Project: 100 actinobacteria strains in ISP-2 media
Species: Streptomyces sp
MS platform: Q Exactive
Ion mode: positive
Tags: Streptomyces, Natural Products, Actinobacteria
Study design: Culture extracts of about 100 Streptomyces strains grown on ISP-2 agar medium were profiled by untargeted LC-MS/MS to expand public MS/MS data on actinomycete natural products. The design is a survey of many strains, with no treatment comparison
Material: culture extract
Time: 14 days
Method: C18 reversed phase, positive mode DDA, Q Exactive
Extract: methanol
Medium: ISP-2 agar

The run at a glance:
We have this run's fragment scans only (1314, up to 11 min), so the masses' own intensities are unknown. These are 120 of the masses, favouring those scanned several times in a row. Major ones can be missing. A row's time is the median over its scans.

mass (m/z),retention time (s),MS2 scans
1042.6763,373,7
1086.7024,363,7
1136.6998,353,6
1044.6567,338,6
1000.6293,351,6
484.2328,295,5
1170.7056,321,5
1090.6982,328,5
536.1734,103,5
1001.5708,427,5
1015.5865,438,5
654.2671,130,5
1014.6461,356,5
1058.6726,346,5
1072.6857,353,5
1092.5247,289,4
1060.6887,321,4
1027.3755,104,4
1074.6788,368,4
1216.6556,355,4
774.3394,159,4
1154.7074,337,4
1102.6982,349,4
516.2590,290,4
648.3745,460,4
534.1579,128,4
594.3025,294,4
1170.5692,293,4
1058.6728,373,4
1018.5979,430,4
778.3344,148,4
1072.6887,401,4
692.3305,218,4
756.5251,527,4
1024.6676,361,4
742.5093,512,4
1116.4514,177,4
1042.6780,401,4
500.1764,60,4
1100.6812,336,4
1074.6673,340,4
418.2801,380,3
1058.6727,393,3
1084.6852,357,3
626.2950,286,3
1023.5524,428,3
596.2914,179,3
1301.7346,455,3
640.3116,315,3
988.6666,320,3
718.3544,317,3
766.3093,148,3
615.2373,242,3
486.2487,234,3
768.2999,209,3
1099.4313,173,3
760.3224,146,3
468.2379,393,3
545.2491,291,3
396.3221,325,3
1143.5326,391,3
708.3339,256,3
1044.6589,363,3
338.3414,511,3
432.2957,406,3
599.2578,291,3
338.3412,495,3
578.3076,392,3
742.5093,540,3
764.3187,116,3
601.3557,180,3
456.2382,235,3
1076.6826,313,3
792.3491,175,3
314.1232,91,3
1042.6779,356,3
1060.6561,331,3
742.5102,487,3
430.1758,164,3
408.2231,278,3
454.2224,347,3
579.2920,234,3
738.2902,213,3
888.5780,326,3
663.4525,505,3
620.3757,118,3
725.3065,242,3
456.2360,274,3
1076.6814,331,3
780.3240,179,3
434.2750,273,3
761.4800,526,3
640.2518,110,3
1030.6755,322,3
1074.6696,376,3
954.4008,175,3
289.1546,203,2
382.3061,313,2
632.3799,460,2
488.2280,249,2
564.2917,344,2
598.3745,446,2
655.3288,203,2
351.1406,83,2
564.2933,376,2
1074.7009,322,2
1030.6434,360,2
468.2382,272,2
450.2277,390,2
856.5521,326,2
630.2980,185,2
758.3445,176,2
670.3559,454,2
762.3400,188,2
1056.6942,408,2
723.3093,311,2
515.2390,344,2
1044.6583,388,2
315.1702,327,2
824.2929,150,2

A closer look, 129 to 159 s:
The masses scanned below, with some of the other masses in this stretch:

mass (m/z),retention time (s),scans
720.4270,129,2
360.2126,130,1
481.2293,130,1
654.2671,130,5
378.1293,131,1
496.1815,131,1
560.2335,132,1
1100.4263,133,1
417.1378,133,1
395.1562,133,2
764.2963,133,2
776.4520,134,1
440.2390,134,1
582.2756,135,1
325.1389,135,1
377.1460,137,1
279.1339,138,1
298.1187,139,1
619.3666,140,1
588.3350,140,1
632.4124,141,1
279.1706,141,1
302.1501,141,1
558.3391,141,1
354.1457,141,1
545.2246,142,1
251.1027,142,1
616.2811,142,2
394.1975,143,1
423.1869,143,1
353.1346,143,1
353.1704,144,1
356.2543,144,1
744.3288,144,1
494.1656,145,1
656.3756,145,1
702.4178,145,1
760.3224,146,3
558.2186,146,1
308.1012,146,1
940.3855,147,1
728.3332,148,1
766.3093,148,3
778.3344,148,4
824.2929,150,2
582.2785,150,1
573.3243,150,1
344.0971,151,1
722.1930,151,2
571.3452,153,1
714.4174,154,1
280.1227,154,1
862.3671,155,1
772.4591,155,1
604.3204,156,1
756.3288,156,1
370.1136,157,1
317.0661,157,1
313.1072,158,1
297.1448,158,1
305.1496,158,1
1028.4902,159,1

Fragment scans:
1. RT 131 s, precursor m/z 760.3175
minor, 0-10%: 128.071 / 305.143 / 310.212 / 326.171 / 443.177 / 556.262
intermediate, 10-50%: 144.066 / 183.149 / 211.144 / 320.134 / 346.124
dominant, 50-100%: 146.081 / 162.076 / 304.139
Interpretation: By mass alone: 146.081 C6H12NO3+, 144.066 C6H10NO3+, 128.071 C6H10NO2+.

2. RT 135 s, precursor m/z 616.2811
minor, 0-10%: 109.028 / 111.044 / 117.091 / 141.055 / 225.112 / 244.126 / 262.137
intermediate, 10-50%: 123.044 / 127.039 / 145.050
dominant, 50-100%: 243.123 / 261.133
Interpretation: Ion formula probably C25H46NO16+. Estimated probability 0.51.
Peaks:
  109.028 C6H5O2+
  123.044 C7H7O2+
  127.039 C6H7O3+
  141.055 C7H9O3+
  145.050 C6H9O4+
  225.112 C12H17O4+
  243.123 C12H19O5+
  261.133 C12H21O6+

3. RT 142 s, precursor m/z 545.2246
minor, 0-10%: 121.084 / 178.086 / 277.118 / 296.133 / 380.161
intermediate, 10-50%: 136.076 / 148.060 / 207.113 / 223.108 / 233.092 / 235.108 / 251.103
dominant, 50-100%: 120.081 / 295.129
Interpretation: C26H33N4O9+; most likely C26H32N4O9 as [M+H]+. No structure assigned. Estimated probability 1.00.
Peaks:
  120.081 C8H10N+
  136.076 C8H10NO+
  148.060 C5H10NO4+
  178.086 C10H12NO2+
  207.113 C11H15N2O2+
  223.108 C11H15N2O3+
  233.092 C12H13N2O3+
  235.108 C12H15N2O3+
  251.103 C12H15N2O4+
  295.129 C14H19N2O5+
  380.161 C21H22N3O4+
Ranked candidates for C26H32N4O9 [M+H]+:
  NC(Cc1ccc(O)cc1)C(=O)NC(CO)C(=O)NC(Cc1ccccc1)C(=O)NC(CCC(=O)O)C(=O)O (in silico) (0.23)
  not listed (0.77)

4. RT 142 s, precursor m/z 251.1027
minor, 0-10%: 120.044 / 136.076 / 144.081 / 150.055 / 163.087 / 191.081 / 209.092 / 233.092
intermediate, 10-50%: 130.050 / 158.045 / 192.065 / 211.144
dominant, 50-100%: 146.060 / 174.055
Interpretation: Level 3: C12H14N2O4 | [M+H]+ | CC(=O)NC(CC(=O)c1ccccc1N)C(=O)O or isomer.
Peaks:
  120.044 C7H6NO+
  130.050 C5H8NO3+
  136.076 C8H10NO+
  146.060 C9H8NO+
  150.055 C8H8NO2+
  158.045 C6H8NO4+ (C6H7N lost)
  163.087 C9H11N2O+ (C3H4O3 lost)
  174.055 C10H8NO2+ (C2H7NO2 lost)
  191.081 C10H11N2O2+ (C2H4O2 lost)
  192.065 C10H10NO3+ (C2H5NO lost)
  209.092 C10H13N2O3+ (C2H2O lost)
  233.092 C12H13N2O3+ (H2O lost)

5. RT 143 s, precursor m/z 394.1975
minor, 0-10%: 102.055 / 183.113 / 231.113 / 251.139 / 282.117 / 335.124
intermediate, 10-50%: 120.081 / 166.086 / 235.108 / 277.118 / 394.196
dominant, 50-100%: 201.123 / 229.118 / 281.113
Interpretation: [M+H]+ of C19H27N3O6; probably Glu-Val-Phe, CC(C)C(NC(=O)C(N)CCC(=O)O)C(=O)NC(Cc1ccccc1)C(=O)O or a near isomer. Estimated probability 0.82.
Peaks:
  102.055 C4H8NO2+
  120.081 C8H10N+
  166.086 C9H12NO2+
  183.113 C9H15N2O2+
  201.123 C9H17N2O3+
  229.118 C10H17N2O4+
  231.113 C13H15N2O2+
  235.108 C12H15N2O3+
  251.139 C13H19N2O3+
  277.118 C14H17N2O4+
  281.113 C13H17N2O5+
  335.124 C16H19N2O6+ (C3H9N lost)
  394.196 C19H28N3O6+ (precursor)

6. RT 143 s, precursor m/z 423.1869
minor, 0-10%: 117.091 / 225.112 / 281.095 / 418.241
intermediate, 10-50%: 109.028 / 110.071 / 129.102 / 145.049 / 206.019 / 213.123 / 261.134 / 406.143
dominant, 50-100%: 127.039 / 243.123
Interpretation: Tentative formulas, best first: C19H27N4O7+, score 0.15. Neutral losses: C6H10O5 to 261.134, C6H12O6 to 243.123. By mass alone: 129.102 C6H13N2O+, 110.071 C5H8N3+, 109.028 C6H5O2+.

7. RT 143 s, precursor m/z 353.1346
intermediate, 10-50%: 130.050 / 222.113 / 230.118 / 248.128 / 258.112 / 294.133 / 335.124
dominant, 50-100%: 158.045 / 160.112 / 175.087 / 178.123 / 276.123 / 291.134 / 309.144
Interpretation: C16H21N2O7+; most likely C16H20N2O7 as [M+H]+. No structure assigned. Estimated probability 0.74. Likely class: Diazanaphthalenes.
Peaks:
  130.050 C5H8NO3+
  158.045 C6H8NO4+
  160.112 C11H14N+
  175.087 C10H11N2O+
  178.123 C11H16NO+
  222.113 C12H16NO3+
  230.118 C14H16NO2+
  248.128 C14H18NO3+
  258.112 C15H16NO3+ (CH5NO4 lost)
  276.123 C15H18NO4+ (CH3NO3 lost)
  291.134 C15H19N2O4+ (CH2O3 lost)
  294.133 C15H20NO5+ (CHNO2 lost)
  309.144 C15H21N2O5+ (CO2 lost)
  335.124 C16H19N2O6+ (H2O lost)
Ranked candidates for C16H20N2O7 [M+H]+:
  Cc1cc2nc(C(=O)O)c(=O)n(CC(O)C(O)C(O)CO)c2cc1C (0.45)
  not listed (0.55)

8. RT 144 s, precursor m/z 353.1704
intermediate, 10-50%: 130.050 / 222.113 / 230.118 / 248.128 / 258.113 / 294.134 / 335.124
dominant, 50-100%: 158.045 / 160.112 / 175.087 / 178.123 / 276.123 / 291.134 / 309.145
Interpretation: Ion formula probably C17H25N2O6+. Estimated probability 0.88.
Peaks:
  130.050 C5H8NO3+
  158.045 C6H8NO4+
  160.112 C11H14N+
  175.087 C10H11N2O+
  178.123 C11H16NO+
  222.113 C12H16NO3+
  230.118 C14H16NO2+
  248.128 C14H18NO3+
  258.113 C15H16NO3+
  276.123 C15H18NO4+ (C2H7NO2 lost)
  291.134 C15H19N2O4+ (C2H6O2 lost)
  294.134 C15H20NO5+ (C2H5NO lost)
  309.145 C15H21N2O5+ (C2H4O lost)

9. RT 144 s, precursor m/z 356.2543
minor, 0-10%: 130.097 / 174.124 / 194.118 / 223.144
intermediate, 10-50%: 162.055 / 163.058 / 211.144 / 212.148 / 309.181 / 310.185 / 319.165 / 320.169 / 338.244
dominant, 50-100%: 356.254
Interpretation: Neutral losses: H2O to 338.244.

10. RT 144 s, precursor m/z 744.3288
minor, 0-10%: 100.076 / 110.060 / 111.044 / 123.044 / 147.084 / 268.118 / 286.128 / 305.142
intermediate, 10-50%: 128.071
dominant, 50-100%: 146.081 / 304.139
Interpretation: Formula only (level 4): ion C31H54NO19+; adduct uncertain.
Peaks:
  111.044 C6H7O2+
  286.128 C13H20NO6+
  304.139 C13H22NO7+

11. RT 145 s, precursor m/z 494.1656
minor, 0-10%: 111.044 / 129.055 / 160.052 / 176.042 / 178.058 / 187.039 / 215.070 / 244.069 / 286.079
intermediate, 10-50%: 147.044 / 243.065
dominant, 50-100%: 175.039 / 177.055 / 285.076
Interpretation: Ion formula probably C23H28NO11+. Estimated probability 0.51.
Peaks:
  111.044 C6H7O2+
  147.044 C9H7O2+
  175.039 C10H7O3+
  177.055 C10H9O3+
  215.070 C13H11O3+
  243.065 C14H11O4+
  285.076 C16H13O5+

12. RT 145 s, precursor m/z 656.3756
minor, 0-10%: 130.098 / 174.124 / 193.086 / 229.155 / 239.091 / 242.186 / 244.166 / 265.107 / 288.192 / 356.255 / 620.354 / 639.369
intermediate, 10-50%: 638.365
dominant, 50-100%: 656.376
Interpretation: Tentative formulas, best first: C32H54N3O11+, score 0.55. Top candidate: [M+H]+ of C32H53N3O11. If C32H54N3O11+: assigned ions: 638.365 C32H52N3O10+, 620.354 C32H50N3O9+, 356.255 C18H34N3O4+, 288.192 C13H26N3O4+, 265.107 C14H17O5+, 244.166 C11H22N3O3+, 242.186 C12H24N3O2+, 239.091 C12H15O5+, 229.155 C11H21N2O3+, 193.086 C11H13O3+, 174.124 C7H16N3O2+, 130.098 C5H12N3O+. Neutral losses: H2O to 638.365, 2 H2O to 620.354.

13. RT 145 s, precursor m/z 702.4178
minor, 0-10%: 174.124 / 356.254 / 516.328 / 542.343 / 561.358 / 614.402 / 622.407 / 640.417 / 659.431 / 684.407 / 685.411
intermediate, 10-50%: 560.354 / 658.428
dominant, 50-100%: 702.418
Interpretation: Tentative formulas, best first: C34H60N3O12+, score 0.09. Neutral losses: H2O to 684.407, CO2 to 658.428.

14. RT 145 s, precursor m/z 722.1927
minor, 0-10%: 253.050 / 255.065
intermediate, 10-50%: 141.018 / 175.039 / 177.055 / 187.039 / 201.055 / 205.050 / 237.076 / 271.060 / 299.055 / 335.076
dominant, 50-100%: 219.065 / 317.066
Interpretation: C32H36NO18+; most likely C32H32O18 as [M+NH4]+. No structure assigned. Estimated probability 0.95.
Peaks:
  141.018 C6H5O4+
  175.039 C10H7O3+
  177.055 C10H9O3+
  187.039 C11H7O3+
  201.055 C12H9O3+
  205.050 C11H9O4+
  219.065 C12H11O4+
  237.076 C12H13O5+
  253.050 C15H9O4+
  255.065 C15H11O4+
  271.060 C15H11O5+
  299.055 C16H11O6+
  317.066 C16H13O7+
  335.076 C16H15O8+

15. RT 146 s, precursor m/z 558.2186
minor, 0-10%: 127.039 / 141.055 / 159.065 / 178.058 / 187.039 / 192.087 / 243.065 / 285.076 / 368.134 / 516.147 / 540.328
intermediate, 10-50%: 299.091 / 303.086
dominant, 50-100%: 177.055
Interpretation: C25H36NO13+; most likely C25H32O13 as [M+NH4]+. No structure assigned. Estimated probability 0.99.
Peaks:
  141.055 C7H9O3+
  159.065 C7H11O4+
  177.055 C10H9O3+
  187.039 C11H7O3+
  192.087 C7H14NO5+
  243.065 C14H11O4+
  285.076 C16H13O5+
  299.091 C17H15O5+
  303.086 C16H15O6+

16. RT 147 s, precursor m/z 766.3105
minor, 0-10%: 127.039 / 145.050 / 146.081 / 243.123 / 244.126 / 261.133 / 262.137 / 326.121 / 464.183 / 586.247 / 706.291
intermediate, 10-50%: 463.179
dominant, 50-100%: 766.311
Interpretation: Neutral losses: C2H4O2 to 706.291, C6H12O6 to 586.247. By mass alone: 146.081 C6H12NO3+.

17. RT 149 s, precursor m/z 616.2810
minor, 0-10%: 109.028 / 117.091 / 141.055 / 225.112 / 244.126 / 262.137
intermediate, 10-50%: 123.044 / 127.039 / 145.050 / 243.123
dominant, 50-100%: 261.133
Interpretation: Ion formula probably C25H46NO16+. Estimated probability 0.51.
Peaks:
  109.028 C6H5O2+
  123.044 C7H7O2+
  127.039 C6H7O3+
  141.055 C7H9O3+
  145.050 C6H9O4+
  225.112 C12H17O4+
  243.123 C12H19O5+
  261.133 C12H21O6+

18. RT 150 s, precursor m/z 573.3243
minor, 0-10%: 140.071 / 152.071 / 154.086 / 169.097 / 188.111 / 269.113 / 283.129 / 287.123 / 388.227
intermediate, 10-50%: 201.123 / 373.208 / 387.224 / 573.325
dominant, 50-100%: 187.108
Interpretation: C25H44N6O9, seen as [M+H]+. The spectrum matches 1,11,21-trihydroxy-1,6,11,16,21,26-hexazacyclohentriacontane-2,5,12,15,22,25-hexone, O=C1CCC(=O)N(O)CCCCCNC(=O)CCC(=O)N(O)CCCCNC(=O)CCC(=O)N(O)CCCCN1 (MSI level 2).
Peaks:
  140.071 C7H10NO2+
  152.071 C8H10NO2+
  154.086 C8H12NO2+
  169.097 C8H13N2O2+
  187.108 C8H15N2O3+
  201.123 C9H17N2O3+
  373.208 C16H29N4O6+
  387.224 C17H31N4O6+
  573.325 C25H45N6O9+ (precursor)

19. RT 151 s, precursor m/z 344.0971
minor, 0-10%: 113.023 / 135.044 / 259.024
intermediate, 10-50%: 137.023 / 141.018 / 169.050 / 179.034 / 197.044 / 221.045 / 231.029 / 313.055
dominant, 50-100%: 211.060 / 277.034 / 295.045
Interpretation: C14H18NO9+; most likely C14H14O9 as [M+NH4]+. No structure assigned. Estimated probability 0.98.
Peaks:
  113.023 C5H5O3+
  135.044 C8H7O2+
  137.023 C7H5O3+
  141.018 C6H5O4+
  169.050 C8H9O4+
  179.034 C9H7O4+
  197.044 C9H9O5+
  211.060 C10H11O5+
  221.045 C11H9O5+
  231.029 C12H7O5+
  259.024 C13H7O6+
  277.034 C13H9O7+
  295.045 C13H11O8+
  313.055 C13H13O9+ (CH5N lost)

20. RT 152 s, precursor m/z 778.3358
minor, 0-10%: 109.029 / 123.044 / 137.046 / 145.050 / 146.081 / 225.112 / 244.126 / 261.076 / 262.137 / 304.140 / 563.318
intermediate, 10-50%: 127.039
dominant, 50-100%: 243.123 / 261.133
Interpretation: Ion formula probably C31H56NO21+. Estimated probability 0.68.
Peaks:
  109.029 C6H5O2+
  123.044 C7H7O2+
  127.039 C6H7O3+
  145.050 C6H9O4+
  225.112 C12H17O4+
  243.123 C12H19O5+
  261.133 C12H21O6+

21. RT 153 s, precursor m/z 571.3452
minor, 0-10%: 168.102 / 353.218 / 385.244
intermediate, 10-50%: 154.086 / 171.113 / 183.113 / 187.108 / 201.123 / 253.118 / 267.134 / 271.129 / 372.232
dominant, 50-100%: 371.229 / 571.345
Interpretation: C26H47N6O8+; most likely C26H46N6O8 as [M+H]+. No structure assigned. Estimated probability 0.99. Likely class: Macrolactams.
Peaks:
  154.086 C8H12NO2+
  168.102 C9H14NO2+
  171.113 C8H15N2O2+
  183.113 C9H15N2O2+
  187.108 C8H15N2O3+
  201.123 C9H17N2O3+
  371.229 C17H31N4O5+
  385.244 C18H33N4O5+
  571.345 C26H47N6O8+ (precursor)

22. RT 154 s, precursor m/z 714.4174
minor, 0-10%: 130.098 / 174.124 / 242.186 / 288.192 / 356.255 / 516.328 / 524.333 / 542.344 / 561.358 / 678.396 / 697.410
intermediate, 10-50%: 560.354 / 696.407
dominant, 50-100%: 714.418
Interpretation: Tentative formulas, best first: C35H60N3O12+, score 0.47. Neutral losses: H2O to 696.407, 2 H2O to 678.396.

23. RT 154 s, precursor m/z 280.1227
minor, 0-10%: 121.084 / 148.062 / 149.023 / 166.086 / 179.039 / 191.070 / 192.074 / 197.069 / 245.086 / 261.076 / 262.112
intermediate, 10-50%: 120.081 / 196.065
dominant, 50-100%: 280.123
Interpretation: C12H18N5OS+; most likely C12H17N5OS as [M+H]+. No structure assigned. Estimated probability 0.90.
Peaks:
  120.081 C8H10N+
  196.065 C7H10N5S+ (C5H8O lost)
  245.086 C12H13N4S+ (H2O + NH3 lost)
  262.112 C12H16N5S+ (H2O lost)
  280.123 C12H18N5OS+ (precursor)
Ranked candidates for C12H17N5OS [M+H]+:
  CSc1nc(NCC=C(C)CO)c2c(ncn2C)n1 (0.41)
  CSc1nc(N(C)CC=C(C)CO)c2[nH]cnc2n1 (in silico) (0.06)
  not listed (0.53)

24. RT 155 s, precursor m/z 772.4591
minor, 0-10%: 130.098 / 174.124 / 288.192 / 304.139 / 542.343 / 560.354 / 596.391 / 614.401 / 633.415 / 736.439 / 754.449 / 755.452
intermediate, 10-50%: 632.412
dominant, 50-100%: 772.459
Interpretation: Neutral losses: H2O to 754.449.

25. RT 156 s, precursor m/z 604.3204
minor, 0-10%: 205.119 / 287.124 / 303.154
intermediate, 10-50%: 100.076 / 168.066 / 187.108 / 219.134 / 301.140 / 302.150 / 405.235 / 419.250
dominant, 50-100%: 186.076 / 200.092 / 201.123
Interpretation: By mass alone: 100.076 C5H10NO+.

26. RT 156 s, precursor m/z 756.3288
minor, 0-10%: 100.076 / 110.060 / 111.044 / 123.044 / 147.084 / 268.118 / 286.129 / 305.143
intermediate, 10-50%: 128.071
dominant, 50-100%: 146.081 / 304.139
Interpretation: Tentative formulas, best first: C32H54NO19+, score 0.90. If C32H54NO19+: fragments: 304.139 C13H22NO7+, 286.129 C13H20NO6+, 111.044 C6H7O2+.

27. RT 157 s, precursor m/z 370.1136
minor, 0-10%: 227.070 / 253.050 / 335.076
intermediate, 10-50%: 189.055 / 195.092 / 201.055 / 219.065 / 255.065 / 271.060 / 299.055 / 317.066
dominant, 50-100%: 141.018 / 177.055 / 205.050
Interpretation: Ion formula probably C16H20NO9+. Estimated probability 0.57.
Peaks:
  141.018 C6H5O4+
  177.055 C10H9O3+
  189.055 C11H9O3+
  201.055 C12H9O3+
  205.050 C11H9O4+
  219.065 C12H11O4+
  227.070 C14H11O3+
  253.050 C15H9O4+
  255.065 C15H11O4+
  271.060 C15H11O5+
  299.055 C16H11O6+
  317.066 C16H13O7+ (2 H2O + NH3 lost)
  335.076 C16H15O8+ (H2O + NH3 lost)

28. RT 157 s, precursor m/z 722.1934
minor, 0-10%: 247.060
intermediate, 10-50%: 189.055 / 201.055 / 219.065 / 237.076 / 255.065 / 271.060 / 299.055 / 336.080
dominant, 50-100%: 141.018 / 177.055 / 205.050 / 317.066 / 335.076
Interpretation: C32H36NO18+; most likely C32H32O18 as [M+NH4]+. No structure assigned. Estimated probability 0.95.
Peaks:
  141.018 C6H5O4+
  177.055 C10H9O3+
  189.055 C11H9O3+
  201.055 C12H9O3+
  205.050 C11H9O4+
  219.065 C12H11O4+
  237.076 C12H13O5+
  247.060 C13H11O5+
  255.065 C15H11O4+
  271.060 C15H11O5+
  299.055 C16H11O6+
  317.066 C16H13O7+
  335.076 C16H15O8+

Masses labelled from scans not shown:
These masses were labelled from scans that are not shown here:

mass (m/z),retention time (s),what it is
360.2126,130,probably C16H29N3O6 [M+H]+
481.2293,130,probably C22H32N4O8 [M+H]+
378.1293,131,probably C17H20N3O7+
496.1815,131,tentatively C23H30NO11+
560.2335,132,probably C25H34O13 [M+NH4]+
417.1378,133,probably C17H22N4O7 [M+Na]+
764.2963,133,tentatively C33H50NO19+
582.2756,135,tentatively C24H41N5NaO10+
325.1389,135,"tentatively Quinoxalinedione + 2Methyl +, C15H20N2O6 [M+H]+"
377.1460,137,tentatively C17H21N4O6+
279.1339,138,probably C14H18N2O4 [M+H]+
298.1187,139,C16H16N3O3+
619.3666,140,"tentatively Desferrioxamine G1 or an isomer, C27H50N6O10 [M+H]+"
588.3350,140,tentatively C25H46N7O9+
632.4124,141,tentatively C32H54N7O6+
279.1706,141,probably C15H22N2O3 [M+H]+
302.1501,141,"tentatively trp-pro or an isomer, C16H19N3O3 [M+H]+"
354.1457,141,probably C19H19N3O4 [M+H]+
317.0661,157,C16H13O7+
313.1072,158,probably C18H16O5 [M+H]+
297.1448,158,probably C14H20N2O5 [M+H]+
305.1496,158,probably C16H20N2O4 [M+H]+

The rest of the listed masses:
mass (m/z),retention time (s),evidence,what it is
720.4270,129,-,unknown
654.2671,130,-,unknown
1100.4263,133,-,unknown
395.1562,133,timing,probably [M+H]+ of the molecule that gives 417.1378 (C17H22N4O7)
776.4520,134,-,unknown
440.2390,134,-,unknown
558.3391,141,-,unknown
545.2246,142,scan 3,probably C26H32N4O9 [M+H]+
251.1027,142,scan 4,"tentatively CC(=O)NC(CC(=O)c1ccccc1N)C(=O)O or an isomer, C12H14N2O4 [M+H]+"
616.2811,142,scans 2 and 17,tentatively C25H46NO16+
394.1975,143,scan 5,"likely Glu-Val-Phe or an isomer, C19H27N3O6 [M+H]+"
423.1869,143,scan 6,unknown
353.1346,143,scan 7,probably C16H20N2O7 [M+H]+
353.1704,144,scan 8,tentatively C17H25N2O6+
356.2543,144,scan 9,unknown
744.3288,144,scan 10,C31H54NO19+
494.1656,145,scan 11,tentatively C23H28NO11+
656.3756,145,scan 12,unknown
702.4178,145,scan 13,unknown
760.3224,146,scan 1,unknown
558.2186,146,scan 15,probably C25H32O13 [M+NH4]+
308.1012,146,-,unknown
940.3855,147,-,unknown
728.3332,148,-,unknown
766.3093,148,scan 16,unknown
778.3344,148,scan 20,tentatively C31H56NO21+
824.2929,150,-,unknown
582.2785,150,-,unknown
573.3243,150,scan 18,"putatively 1,11,21-trihydroxy-1,6,11,16,21,26-hexazacyclohentriacontane-2,5,12,15,22,25-hexone, C25H44N6O9 [M+H]+"
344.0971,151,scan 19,probably C14H14O9 [M+NH4]+
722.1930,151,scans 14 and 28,probably C32H32O18 [M+NH4]+
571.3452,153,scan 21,probably C26H46N6O8 [M+H]+
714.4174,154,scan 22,unknown
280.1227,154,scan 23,probably C12H17N5OS [M+H]+
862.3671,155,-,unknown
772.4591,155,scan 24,unknown
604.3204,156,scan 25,unknown
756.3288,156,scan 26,unknown
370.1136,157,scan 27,tentatively C16H20NO9+
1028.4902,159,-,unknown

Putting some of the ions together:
- At 133 s, 2 masses probably come from one molecule, C17H22N4O7: 417.1378 [M+Na]+ and 395.1562 [M+H]+.